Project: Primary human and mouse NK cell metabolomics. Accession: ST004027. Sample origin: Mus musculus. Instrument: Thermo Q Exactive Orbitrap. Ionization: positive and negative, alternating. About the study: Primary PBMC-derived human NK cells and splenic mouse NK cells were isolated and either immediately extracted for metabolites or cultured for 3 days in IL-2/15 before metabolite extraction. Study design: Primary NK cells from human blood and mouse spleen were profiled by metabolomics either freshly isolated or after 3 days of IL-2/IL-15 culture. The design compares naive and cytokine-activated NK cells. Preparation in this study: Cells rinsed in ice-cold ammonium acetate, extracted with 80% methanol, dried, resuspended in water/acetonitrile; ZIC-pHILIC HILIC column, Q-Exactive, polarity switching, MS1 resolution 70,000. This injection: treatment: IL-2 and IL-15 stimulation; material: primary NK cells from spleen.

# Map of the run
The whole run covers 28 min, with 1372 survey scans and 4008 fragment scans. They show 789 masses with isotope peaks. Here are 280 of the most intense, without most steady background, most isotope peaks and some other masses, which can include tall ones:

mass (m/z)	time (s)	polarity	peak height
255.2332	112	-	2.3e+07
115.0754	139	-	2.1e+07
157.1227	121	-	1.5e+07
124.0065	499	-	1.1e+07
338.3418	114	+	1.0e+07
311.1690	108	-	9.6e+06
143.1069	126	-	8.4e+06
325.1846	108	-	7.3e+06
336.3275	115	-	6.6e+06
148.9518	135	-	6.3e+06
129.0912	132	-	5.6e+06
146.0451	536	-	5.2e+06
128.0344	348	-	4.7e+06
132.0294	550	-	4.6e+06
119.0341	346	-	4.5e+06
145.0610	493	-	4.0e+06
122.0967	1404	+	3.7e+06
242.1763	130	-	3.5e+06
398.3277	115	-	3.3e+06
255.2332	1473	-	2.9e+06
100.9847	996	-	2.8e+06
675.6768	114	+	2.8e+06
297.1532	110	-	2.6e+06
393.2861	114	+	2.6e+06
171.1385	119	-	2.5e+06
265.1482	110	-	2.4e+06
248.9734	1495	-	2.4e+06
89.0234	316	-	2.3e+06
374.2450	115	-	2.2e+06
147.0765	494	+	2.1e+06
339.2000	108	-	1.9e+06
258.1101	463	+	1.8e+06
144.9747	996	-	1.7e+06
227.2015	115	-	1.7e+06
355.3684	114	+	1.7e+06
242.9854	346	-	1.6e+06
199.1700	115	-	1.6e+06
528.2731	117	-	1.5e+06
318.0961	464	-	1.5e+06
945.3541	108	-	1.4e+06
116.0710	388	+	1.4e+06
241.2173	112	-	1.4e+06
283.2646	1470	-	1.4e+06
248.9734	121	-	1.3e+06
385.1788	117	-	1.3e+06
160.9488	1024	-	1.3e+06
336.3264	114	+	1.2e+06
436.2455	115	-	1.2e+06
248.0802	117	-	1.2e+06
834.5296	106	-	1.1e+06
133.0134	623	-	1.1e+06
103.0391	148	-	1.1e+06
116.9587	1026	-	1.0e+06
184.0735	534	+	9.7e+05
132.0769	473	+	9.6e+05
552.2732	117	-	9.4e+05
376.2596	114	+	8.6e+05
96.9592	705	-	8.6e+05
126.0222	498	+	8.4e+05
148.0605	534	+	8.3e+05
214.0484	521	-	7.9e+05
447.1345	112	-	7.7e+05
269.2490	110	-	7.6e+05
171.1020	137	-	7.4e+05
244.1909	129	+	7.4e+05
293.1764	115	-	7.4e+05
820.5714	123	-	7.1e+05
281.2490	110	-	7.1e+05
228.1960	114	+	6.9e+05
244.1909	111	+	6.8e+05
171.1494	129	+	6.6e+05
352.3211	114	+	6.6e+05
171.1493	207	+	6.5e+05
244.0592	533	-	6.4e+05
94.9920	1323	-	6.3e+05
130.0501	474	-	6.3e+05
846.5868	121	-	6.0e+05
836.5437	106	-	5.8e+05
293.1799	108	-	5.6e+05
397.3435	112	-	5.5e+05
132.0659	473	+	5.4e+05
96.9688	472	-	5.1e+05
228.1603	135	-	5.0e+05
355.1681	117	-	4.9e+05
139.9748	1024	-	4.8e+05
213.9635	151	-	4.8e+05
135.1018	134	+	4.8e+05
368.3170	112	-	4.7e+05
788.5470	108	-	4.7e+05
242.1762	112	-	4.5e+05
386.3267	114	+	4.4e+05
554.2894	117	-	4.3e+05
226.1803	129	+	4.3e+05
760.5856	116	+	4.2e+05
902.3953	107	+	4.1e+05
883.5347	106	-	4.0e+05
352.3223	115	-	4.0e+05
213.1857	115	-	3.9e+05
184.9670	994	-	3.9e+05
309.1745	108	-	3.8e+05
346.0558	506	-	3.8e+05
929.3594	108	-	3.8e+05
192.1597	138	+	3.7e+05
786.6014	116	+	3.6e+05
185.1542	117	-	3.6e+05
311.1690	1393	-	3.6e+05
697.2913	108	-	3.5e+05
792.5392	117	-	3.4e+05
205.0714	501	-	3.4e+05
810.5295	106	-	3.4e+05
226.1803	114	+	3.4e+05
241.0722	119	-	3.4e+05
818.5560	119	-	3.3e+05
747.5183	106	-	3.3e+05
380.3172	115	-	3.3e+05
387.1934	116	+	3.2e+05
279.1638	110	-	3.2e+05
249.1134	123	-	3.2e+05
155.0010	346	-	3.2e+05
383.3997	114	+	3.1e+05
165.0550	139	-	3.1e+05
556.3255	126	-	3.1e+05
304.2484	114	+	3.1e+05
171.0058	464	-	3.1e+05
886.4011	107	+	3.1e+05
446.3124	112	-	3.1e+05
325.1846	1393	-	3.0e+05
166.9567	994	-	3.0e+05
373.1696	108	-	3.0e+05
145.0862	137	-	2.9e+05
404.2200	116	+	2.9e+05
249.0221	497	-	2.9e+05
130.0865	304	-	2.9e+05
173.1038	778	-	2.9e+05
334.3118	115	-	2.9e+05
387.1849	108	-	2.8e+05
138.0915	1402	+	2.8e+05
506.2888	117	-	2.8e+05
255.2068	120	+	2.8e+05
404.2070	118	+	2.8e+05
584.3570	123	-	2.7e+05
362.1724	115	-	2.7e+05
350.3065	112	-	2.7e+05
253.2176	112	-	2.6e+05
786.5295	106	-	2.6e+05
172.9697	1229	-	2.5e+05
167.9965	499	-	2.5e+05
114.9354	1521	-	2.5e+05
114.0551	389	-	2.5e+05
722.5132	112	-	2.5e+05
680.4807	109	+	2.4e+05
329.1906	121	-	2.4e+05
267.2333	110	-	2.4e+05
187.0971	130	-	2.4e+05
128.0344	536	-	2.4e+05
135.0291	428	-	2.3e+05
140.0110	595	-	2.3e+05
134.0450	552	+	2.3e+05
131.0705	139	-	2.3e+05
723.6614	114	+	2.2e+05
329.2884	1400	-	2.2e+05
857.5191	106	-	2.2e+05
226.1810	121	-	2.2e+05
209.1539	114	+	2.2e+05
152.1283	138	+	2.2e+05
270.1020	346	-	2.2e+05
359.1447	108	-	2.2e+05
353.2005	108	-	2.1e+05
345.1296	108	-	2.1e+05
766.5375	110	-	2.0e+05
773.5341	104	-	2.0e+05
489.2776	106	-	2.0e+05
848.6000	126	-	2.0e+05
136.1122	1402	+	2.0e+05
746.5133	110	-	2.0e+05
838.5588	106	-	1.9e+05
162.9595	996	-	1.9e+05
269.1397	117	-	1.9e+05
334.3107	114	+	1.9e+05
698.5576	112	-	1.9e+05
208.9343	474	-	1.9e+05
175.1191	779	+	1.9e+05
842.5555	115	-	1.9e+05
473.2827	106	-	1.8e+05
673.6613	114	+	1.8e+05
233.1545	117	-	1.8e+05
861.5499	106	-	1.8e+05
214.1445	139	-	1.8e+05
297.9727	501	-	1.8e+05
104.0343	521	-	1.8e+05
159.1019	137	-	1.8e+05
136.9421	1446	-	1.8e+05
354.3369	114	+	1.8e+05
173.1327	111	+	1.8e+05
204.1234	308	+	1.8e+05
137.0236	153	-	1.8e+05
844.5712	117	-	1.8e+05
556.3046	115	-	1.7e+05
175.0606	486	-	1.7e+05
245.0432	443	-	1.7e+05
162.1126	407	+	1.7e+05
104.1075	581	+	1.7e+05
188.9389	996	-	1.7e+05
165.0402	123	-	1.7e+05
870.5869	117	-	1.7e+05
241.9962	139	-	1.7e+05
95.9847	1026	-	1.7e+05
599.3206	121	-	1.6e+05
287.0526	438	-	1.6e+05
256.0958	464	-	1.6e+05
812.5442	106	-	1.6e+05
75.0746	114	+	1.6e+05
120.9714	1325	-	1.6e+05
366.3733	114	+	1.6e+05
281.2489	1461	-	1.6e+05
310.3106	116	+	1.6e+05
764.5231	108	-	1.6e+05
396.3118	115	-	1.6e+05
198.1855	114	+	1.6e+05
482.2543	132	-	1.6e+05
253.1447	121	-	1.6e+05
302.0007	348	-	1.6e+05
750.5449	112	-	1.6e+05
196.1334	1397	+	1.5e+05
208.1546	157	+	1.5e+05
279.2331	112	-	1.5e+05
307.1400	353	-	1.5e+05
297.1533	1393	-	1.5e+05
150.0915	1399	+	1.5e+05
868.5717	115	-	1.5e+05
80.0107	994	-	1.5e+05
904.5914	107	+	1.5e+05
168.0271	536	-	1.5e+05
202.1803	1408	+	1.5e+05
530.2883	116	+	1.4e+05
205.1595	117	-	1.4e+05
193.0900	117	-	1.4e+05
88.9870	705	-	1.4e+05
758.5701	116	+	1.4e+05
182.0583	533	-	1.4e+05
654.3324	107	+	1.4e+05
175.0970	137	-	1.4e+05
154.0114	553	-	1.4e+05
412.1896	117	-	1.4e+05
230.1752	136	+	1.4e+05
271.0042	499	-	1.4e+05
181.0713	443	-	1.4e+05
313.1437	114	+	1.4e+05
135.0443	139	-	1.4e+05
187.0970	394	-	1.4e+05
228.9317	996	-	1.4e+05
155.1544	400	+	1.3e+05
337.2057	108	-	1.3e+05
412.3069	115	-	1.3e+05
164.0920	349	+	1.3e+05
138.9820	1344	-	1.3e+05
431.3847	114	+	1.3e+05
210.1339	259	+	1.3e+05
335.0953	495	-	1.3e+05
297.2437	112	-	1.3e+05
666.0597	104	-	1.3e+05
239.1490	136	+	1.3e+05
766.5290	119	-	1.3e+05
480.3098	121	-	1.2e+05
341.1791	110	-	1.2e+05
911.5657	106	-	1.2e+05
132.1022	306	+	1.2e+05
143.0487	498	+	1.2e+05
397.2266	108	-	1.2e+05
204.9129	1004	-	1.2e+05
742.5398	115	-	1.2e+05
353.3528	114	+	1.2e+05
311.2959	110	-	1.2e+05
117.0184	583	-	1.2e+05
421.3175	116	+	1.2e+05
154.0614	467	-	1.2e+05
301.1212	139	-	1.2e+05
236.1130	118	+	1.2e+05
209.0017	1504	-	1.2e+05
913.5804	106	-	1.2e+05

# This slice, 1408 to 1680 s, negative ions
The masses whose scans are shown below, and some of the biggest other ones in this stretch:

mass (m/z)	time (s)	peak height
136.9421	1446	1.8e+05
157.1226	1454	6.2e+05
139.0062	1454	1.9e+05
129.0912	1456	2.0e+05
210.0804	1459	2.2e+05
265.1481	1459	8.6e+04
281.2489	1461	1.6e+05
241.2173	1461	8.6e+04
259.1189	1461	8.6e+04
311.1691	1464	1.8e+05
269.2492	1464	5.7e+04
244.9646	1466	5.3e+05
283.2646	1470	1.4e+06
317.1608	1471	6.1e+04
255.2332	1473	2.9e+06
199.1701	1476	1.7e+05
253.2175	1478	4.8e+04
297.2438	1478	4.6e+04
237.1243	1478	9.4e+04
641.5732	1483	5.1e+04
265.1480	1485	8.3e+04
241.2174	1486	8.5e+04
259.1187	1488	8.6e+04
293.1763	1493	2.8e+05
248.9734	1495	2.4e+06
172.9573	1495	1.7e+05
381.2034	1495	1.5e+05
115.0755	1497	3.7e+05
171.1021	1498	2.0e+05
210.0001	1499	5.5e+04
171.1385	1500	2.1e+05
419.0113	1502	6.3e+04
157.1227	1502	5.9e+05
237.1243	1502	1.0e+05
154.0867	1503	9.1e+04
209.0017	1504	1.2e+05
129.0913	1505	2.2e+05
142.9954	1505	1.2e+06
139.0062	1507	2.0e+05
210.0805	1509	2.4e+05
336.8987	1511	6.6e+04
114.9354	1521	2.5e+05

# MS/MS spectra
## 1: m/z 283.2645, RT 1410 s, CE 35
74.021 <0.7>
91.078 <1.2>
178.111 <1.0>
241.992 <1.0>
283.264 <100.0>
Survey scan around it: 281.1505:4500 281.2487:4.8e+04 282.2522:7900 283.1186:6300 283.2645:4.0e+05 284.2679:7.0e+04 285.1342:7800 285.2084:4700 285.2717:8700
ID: Ion formula probably C18H35O2-.

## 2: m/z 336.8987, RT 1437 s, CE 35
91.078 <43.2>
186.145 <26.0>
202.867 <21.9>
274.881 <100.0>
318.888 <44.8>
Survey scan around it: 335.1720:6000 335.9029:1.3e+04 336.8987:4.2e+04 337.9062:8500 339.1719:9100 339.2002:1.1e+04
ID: Reads as inorganic or metal-containing ion.

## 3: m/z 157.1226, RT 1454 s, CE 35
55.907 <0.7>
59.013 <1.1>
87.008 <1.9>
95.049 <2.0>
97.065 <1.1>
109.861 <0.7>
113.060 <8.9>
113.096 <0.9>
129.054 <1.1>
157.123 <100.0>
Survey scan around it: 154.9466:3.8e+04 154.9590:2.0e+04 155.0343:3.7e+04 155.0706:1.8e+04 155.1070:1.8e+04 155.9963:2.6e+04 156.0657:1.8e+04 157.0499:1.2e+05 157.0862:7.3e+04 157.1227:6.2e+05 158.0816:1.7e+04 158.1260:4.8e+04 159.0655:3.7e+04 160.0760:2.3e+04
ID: Ranked ion formulas (unconfirmed): C9H17O2- 0.66. Top candidate: [M-H]- of C9H18O2. Assuming C9H17O2-: fragments: 113.060 C6H9O2-, 97.065 C6H9O-, 95.049 C6H7O-, 59.013 C2H3O2-.

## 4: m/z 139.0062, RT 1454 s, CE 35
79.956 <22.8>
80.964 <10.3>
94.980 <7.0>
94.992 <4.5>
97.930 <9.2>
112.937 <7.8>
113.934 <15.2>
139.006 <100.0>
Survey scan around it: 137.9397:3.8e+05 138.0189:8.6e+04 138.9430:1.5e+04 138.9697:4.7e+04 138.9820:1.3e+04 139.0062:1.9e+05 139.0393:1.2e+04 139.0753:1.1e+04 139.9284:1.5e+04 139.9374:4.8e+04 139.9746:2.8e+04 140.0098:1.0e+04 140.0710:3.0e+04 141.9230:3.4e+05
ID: Reads as inorganic or metal-containing ion.

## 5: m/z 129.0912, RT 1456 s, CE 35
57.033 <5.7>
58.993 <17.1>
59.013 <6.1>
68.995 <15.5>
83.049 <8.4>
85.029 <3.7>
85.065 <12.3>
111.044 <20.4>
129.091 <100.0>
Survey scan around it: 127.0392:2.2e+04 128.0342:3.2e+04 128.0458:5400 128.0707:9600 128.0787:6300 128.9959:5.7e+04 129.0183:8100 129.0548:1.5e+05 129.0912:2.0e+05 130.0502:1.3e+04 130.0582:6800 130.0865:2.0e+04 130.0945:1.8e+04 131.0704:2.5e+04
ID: Likely formula C7H14O2 ([M-H]-, ion C7H13O2-). The spectrum may be mixed.

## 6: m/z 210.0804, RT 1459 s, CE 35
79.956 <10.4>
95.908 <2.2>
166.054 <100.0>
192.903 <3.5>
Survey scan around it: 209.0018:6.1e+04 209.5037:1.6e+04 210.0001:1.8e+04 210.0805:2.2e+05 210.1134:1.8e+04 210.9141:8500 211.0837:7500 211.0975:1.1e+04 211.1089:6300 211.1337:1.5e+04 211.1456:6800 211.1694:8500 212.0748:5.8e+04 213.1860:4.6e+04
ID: Ranked ion formulas (unconfirmed): C7H16NO4S- 0.56. Top candidate: [M-H]- of C7H17NO4S.

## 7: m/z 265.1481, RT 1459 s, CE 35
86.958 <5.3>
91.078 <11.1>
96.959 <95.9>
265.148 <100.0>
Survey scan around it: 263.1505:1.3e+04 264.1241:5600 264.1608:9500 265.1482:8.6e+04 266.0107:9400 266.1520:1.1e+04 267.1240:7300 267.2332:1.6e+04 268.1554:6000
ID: Ion formula probably C12H25O4S-.
Peak formulas, by exact mass:
  91.078: C4H11O2-
  96.959: HO4S-
  265.148: C12H25O4S- precursor

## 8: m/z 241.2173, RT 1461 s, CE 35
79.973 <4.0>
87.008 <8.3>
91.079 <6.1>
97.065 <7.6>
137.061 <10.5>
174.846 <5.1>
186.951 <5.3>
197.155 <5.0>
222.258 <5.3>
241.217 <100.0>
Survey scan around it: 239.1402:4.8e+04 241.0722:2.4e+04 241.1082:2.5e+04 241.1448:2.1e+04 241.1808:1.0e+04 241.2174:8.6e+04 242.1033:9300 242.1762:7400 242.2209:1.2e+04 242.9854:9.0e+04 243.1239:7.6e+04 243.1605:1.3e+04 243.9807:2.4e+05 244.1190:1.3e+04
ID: Ion formula probably C15H29O2-.

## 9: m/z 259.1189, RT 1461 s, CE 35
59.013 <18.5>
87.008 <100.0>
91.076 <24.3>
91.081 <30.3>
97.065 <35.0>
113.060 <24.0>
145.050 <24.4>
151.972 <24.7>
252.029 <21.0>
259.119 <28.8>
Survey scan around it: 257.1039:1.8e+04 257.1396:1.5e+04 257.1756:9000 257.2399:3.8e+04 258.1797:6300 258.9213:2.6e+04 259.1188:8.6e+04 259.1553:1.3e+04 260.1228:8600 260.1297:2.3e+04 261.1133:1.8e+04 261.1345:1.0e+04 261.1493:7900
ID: Ion formula probably C12H19O6-. The call may need more than this one scan.
Peak formulas, by exact mass:
  59.013: C2H3O2-
  87.008: C3H3O3-
  91.076: C4H11O2-
  97.065: C6H9O-
  113.060: C6H9O2-
  145.050: C6H9O4-
  259.119: C12H19O6- precursor

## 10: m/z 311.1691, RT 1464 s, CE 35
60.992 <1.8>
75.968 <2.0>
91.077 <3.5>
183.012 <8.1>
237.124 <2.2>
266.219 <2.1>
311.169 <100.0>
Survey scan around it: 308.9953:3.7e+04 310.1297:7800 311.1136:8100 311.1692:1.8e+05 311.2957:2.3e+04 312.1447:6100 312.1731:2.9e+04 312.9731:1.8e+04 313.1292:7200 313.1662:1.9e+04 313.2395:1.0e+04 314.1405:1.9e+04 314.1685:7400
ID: Small ions: 91.077 C4H11O2-. Ranked ion formulas (unconfirmed): C17H27O3S- 0.23.

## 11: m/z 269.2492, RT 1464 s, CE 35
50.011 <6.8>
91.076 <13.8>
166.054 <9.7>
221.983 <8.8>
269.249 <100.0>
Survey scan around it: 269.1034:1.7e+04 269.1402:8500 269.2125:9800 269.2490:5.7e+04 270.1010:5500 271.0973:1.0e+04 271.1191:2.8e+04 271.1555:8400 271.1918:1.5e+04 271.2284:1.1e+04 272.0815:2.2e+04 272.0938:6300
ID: Ion formula probably C17H33O2-.

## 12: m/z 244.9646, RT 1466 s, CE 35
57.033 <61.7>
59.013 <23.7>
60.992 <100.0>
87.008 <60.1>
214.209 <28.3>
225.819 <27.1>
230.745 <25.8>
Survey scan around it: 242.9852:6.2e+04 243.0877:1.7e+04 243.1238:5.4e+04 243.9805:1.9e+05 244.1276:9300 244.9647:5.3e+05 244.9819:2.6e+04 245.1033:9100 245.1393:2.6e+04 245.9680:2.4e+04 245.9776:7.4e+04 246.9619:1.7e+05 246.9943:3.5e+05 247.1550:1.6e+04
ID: Ranked ion formulas (unconfirmed): C4H7O8P2- 0.25.

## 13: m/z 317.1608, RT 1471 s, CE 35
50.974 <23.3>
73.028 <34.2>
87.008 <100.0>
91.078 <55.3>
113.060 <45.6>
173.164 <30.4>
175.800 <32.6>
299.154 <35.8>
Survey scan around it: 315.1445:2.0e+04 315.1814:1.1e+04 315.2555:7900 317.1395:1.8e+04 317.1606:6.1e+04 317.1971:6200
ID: Formula C15H26O7 ([M-H]-), rings plus double bonds: 3. No structure assigned.
Peak formulas, by exact mass:
  73.028: C3H5O2-
  87.008: C3H3O3-
  91.078: C4H11O2-
  113.060: C6H9O2-
  299.154: C15H23O6- loss of H2O

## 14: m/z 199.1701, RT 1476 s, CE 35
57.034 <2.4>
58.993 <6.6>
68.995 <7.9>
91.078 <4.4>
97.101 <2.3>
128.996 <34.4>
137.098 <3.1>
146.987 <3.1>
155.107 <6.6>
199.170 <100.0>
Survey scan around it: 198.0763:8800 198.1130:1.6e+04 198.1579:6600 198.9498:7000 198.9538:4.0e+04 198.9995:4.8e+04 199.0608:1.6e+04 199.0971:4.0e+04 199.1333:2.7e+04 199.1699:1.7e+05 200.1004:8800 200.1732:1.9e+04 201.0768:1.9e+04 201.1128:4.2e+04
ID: Ion formula probably C12H23O2-. The call may need more than this one scan. The spectrum may be mixed.

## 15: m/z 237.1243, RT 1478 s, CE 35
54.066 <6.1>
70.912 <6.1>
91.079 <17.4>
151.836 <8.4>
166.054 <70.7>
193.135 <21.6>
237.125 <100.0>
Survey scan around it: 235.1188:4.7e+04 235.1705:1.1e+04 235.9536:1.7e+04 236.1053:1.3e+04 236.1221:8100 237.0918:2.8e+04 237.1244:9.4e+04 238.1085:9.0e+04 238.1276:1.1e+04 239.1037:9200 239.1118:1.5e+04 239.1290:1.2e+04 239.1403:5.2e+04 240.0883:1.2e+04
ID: Neutral losses: CO2 to 193.135. Ranked ion formulas (unconfirmed): C12H17N2O3- 0.47.

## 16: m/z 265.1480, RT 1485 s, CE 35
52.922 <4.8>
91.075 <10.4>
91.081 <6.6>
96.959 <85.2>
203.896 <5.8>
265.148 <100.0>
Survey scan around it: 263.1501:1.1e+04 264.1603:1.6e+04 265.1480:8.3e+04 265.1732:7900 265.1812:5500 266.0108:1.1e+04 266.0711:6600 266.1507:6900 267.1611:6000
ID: Ion formula probably C12H25O4S-.
Peak formulas, by exact mass:
  91.075: C4H11O2-
  96.959: HO4S-
  265.148: C12H25O4S- precursor

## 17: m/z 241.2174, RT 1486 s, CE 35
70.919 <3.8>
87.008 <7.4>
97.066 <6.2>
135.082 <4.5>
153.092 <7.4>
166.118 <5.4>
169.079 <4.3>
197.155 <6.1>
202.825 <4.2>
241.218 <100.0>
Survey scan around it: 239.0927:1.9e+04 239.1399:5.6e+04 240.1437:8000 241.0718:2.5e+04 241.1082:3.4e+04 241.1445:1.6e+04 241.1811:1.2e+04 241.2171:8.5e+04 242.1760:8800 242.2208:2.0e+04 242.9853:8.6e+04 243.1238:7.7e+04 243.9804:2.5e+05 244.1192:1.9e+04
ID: Ion formula probably C15H29O2-. The spectrum may be mixed.

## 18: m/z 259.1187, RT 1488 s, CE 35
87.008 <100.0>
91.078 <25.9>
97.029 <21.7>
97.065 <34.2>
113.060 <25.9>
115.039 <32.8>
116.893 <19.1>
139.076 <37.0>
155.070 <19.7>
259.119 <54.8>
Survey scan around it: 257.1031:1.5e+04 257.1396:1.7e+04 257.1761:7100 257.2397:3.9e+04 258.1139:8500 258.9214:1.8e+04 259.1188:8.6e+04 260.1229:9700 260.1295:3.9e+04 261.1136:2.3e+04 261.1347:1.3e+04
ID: Neutral losses: C6H10O4 to 113.060, C6H10O5 to 97.065. Ranked ion formulas (unconfirmed): C12H19O6- 0.87. Assuming C12H19O6-: assigned ions: 139.076 C8H11O2-, 115.039 C5H7O3-, 113.060 C6H9O2-, 97.065 C6H9O-, 97.029 C5H5O2-, 91.078 C4H11O2-, 87.008 C3H3O3-.

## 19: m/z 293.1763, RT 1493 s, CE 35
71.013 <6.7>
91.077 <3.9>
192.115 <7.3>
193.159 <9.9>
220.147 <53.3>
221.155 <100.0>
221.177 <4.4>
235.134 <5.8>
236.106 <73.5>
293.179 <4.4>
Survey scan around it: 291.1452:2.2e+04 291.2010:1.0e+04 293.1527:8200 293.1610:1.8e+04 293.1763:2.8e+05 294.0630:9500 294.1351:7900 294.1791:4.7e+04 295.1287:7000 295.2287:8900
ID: [M-H]- of C17H26O4; a weak lead is CC(C)(C)C1=CC(O)(CCC(=O)O)C=C(C(C)(C)C)C1=O or something close to it.
Peak formulas, by exact mass:
  71.013: C3H3O2-
  193.159: C13H21O-
  221.155: C14H21O2- loss of C3H4O2
  235.134: C14H19O3- loss of C3H6O
  293.179: C17H25O4- precursor
Possible structures for C17H26O4 [M-H]- (probability):
  CC(C)(C)C1=CC(O)(CCC(=O)O)C=C(C(C)(C)C)C1=O 0.34
  2-(3,5-ditert-butyl-4-hydroxyphenoxy)propanoic acid, CC(Oc1cc(C(C)(C)C)c(O)c(C(C)(C)C)c1)C(=O)O 0.10
  none of these 0.56

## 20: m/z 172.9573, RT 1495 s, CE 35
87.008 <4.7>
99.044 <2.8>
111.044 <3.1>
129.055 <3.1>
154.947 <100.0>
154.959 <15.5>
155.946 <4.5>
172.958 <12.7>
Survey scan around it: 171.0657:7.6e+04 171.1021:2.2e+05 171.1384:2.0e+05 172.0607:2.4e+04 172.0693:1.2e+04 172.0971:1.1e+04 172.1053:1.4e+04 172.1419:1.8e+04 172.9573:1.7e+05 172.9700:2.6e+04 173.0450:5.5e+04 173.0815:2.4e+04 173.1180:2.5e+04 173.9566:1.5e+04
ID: Reads as inorganic or metal-containing ion.

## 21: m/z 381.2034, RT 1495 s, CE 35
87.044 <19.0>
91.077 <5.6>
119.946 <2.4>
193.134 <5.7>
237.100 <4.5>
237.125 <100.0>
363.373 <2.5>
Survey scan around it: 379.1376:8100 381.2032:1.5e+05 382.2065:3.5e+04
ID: Small ions: 91.077 C4H11O2-, 87.044 C4H7O2-. Ranked ion formulas (unconfirmed): C19H29N2O6- 0.36.

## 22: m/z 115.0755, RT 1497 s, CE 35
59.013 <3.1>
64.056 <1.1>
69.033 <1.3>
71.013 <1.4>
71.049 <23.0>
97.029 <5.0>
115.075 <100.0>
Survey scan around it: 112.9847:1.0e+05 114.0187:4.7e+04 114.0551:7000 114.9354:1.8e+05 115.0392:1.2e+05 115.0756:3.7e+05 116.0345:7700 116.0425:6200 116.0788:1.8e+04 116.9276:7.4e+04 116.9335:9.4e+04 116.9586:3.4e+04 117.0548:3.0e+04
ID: Neutral losses: C4H8 to 59.013. Ranked ion formulas (unconfirmed): C6H11O2- 0.65. Top candidate: [M-H]- of C6H12O2. Assuming C6H11O2-: peaks explained: 71.049 C4H7O-, 71.013 C3H3O2-, 69.033 C4H5O-, 59.013 C2H3O2-. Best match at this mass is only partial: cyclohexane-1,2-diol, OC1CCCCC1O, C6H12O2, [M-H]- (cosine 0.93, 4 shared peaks).

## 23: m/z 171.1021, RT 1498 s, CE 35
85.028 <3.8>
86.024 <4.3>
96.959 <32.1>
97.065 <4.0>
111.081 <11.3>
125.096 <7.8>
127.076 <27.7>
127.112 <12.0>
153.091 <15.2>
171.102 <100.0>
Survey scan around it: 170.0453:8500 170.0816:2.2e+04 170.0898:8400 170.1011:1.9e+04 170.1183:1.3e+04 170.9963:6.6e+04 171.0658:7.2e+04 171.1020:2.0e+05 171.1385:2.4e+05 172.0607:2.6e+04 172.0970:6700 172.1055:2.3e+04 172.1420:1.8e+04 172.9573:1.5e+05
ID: Ion formula probably C9H15O3-. This scan alone may not settle the call. The spectrum may be mixed.
Peak formulas, by exact mass:
  85.028: C4H5O2- loss of C5H10O
  97.065: C6H9O- loss of C3H6O2
  111.081: C7H11O- loss of C2H4O2
  125.096: C8H13O- loss of CH2O2
  127.076: C7H11O2- loss of C2H4O
  127.112: C8H15O- loss of CO2
  153.091: C9H13O2- loss of H2O
  171.102: C9H15O3- precursor

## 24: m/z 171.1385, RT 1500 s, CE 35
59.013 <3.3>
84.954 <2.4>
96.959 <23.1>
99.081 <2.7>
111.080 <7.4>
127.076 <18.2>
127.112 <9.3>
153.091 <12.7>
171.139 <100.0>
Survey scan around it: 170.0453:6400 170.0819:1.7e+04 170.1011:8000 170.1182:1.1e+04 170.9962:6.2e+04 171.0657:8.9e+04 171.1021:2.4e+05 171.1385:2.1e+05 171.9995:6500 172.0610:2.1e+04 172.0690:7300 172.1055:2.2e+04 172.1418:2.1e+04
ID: Ion formula probably C10H19O2-. The spectrum may be mixed.
Peak formulas, by exact mass:
  59.013: C2H3O2-
  99.081: C6H11O- loss of C4H8O
  111.080: C7H11O- loss of C3H8O
  127.076: C7H11O2- loss of C3H8
  127.112: C8H15O- loss of C2H4O
  171.139: C10H19O2- precursor

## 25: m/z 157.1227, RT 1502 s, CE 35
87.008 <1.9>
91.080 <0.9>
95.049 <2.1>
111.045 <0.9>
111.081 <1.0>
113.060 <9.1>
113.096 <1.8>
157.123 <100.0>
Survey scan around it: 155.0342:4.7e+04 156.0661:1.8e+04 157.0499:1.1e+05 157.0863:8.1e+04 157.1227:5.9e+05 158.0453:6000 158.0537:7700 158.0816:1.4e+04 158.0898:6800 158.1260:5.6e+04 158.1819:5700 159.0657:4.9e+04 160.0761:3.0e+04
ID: Ion formula probably C9H17O2-. This scan alone may not settle the call.
Peak formulas, by exact mass:
  95.049: C6H7O-
  111.081: C7H11O- loss of C2H6O
  113.060: C6H9O2- loss of C3H8
  113.096: C7H13O- loss of C2H4O
  157.123: C9H17O2- precursor

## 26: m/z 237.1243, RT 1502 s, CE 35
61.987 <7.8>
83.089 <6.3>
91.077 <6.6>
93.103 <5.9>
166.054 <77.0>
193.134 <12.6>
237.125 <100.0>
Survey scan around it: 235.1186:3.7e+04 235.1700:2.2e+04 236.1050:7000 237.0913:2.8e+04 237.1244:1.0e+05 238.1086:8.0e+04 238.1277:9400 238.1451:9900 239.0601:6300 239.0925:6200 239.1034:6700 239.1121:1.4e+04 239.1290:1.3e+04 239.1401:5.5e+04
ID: Neutral losses: CO2 to 193.134. Ranked ion formulas (unconfirmed): C12H17N2O3- 0.84. Assuming C12H17N2O3-: assigned product ions: 193.134 C11H17N2O-, 91.077 C4H11O2-.

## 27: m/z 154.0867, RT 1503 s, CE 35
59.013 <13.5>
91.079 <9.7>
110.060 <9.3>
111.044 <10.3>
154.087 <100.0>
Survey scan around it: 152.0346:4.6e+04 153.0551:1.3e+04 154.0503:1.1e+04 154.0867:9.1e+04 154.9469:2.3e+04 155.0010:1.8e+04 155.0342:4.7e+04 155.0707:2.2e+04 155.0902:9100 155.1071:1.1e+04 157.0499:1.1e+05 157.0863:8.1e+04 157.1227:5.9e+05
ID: Ion formula probably C8H12NO2-.
Peak formulas, by exact mass:
  59.013: C2H3O2- loss of C6H9N
  110.060: C6H8NO- loss of C2H4O
  154.087: C8H12NO2- precursor
Possible structures for C8H13NO2 [M-H]- (probability):
  Arecoline, COC(=O)C1=CCCN(C)C1 0.11
  none of these 0.89

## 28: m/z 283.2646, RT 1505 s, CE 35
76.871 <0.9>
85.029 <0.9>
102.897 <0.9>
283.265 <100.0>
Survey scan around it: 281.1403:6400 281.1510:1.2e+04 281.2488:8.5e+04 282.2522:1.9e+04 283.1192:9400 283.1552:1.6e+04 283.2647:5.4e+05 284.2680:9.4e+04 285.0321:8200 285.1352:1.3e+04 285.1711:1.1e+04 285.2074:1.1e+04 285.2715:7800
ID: Ion formula probably C18H35O2-.

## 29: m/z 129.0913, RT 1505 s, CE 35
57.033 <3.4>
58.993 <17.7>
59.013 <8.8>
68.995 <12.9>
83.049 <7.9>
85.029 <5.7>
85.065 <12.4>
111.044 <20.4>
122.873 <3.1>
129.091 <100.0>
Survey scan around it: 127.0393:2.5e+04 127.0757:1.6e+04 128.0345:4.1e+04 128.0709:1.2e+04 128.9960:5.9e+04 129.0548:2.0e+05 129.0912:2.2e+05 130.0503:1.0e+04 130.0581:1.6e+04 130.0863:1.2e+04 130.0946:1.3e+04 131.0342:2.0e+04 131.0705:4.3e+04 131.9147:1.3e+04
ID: Likely formula C7H14O2 ([M-H]-, ion C7H13O2-). The spectrum may be mixed.

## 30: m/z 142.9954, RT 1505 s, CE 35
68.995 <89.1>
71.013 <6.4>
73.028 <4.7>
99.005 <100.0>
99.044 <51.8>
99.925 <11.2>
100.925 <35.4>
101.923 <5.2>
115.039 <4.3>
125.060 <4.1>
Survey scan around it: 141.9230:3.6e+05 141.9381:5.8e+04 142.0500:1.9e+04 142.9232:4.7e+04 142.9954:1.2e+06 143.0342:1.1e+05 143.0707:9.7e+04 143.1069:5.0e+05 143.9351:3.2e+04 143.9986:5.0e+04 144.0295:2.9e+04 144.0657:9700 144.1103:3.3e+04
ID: Neutral losses: CO2 to 99.005, C2H2O3 to 68.995. Small ions: 71.013 C3H3O2-.

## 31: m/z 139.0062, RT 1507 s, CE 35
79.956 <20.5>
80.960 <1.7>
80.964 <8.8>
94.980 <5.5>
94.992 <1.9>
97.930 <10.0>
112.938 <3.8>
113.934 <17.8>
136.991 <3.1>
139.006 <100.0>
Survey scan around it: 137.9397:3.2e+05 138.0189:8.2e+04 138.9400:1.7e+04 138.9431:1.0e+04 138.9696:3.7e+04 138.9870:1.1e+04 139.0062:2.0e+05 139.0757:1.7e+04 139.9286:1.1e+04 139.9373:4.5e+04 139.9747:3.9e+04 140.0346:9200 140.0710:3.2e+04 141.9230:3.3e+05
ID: Reads as inorganic or metal-containing ion.

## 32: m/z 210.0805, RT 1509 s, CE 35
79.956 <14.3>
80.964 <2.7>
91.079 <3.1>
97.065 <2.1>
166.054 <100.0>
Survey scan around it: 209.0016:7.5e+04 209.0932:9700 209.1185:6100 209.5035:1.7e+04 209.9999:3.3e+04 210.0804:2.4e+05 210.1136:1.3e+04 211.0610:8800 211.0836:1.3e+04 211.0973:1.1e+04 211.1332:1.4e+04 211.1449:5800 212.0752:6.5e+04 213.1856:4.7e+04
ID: Ranked ion formulas (unconfirmed): C7H16NO4S- 0.77. Top candidate: [M-H]- of C7H17NO4S.

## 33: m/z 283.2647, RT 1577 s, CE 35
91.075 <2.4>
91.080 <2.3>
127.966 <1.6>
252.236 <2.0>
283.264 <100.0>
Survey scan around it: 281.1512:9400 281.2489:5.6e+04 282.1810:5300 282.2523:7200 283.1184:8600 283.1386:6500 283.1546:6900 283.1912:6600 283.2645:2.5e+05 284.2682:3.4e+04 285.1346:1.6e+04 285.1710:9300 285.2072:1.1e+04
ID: Ion formula probably C18H35O2-.

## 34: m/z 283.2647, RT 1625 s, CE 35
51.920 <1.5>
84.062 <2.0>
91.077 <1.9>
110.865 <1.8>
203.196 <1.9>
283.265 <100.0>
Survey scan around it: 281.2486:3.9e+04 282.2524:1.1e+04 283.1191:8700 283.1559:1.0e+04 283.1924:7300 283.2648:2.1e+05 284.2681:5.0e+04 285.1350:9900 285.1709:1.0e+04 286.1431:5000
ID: Ion formula probably C18H35O2-.

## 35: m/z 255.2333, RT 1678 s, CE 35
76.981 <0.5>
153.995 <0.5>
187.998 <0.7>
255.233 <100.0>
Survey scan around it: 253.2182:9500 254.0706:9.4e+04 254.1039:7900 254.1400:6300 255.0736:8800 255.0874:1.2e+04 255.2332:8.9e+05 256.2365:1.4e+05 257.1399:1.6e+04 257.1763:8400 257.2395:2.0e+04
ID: Ion formula probably C16H31O2-.

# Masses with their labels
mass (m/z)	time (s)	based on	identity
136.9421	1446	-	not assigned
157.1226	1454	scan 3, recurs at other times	not assigned (perhaps background, or a peak's tail)
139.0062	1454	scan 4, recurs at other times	probably an inorganic or metal-containing ion (perhaps background, or a peak's tail)
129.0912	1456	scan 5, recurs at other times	probably C7H14O2 [M-H]- (the spectrum may be mixed) (perhaps background, or a peak's tail)
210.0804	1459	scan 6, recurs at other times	not assigned (perhaps background, or a peak's tail)
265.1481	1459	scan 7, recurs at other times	tentatively C12H25O4S- (perhaps background, or a peak's tail)
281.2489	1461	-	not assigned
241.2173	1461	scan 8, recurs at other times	tentatively C15H29O2- (perhaps background, or a peak's tail)
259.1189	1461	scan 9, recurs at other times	tentatively C12H19O6- (perhaps background, or a peak's tail)
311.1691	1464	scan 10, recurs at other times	not assigned (perhaps background, or a peak's tail)
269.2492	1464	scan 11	tentatively C17H33O2-
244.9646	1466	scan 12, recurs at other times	not assigned (perhaps background, or a peak's tail)
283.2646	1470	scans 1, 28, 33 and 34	tentatively C18H35O2-
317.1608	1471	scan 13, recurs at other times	probably C15H26O7 [M-H]- (perhaps background, or a peak's tail)
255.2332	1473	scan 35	tentatively C16H31O2-
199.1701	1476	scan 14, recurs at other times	tentatively C12H23O2- (the spectrum may be mixed) (perhaps background, or a peak's tail)
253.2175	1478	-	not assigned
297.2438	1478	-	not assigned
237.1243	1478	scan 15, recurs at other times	not assigned (perhaps background, or a peak's tail)
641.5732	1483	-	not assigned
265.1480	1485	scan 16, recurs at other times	tentatively C12H25O4S- (perhaps background, or a peak's tail)
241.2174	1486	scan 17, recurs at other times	tentatively C15H29O2- (the spectrum may be mixed) (perhaps background, or a peak's tail)
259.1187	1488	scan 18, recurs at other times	not assigned (perhaps background, or a peak's tail)
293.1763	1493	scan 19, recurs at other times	tentatively CC(C)(C)C1=CC(O)(CCC(=O)O)C=C(C(C)(C)C)C1=O or an isomer, C17H26O4 [M-H]-, usually a lab contaminant (perhaps background, or a peak's tail)
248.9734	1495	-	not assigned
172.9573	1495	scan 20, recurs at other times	probably an inorganic or metal-containing ion (perhaps background, or a peak's tail)
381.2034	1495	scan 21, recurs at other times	not assigned (perhaps background, or a peak's tail)
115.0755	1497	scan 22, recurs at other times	not assigned (perhaps background, or a peak's tail)
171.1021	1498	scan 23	tentatively C9H15O3- (the spectrum may be mixed)
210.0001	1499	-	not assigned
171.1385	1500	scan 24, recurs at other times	tentatively C10H19O2- (the spectrum may be mixed) (perhaps background, or a peak's tail)
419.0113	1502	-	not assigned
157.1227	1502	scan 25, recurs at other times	tentatively C9H17O2- (perhaps background, or a peak's tail)
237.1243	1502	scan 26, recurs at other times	not assigned (perhaps background, or a peak's tail)
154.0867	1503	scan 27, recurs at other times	tentatively C8H12NO2- (perhaps background, or a peak's tail)
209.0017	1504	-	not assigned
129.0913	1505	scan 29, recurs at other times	probably C7H14O2 [M-H]- (the spectrum may be mixed) (perhaps background, or a peak's tail)
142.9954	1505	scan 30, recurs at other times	not assigned (perhaps background, or a peak's tail)
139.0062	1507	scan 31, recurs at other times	probably an inorganic or metal-containing ion (perhaps background, or a peak's tail)
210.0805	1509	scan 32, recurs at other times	not assigned (perhaps background, or a peak's tail)
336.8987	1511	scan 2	probably an inorganic or metal-containing ion
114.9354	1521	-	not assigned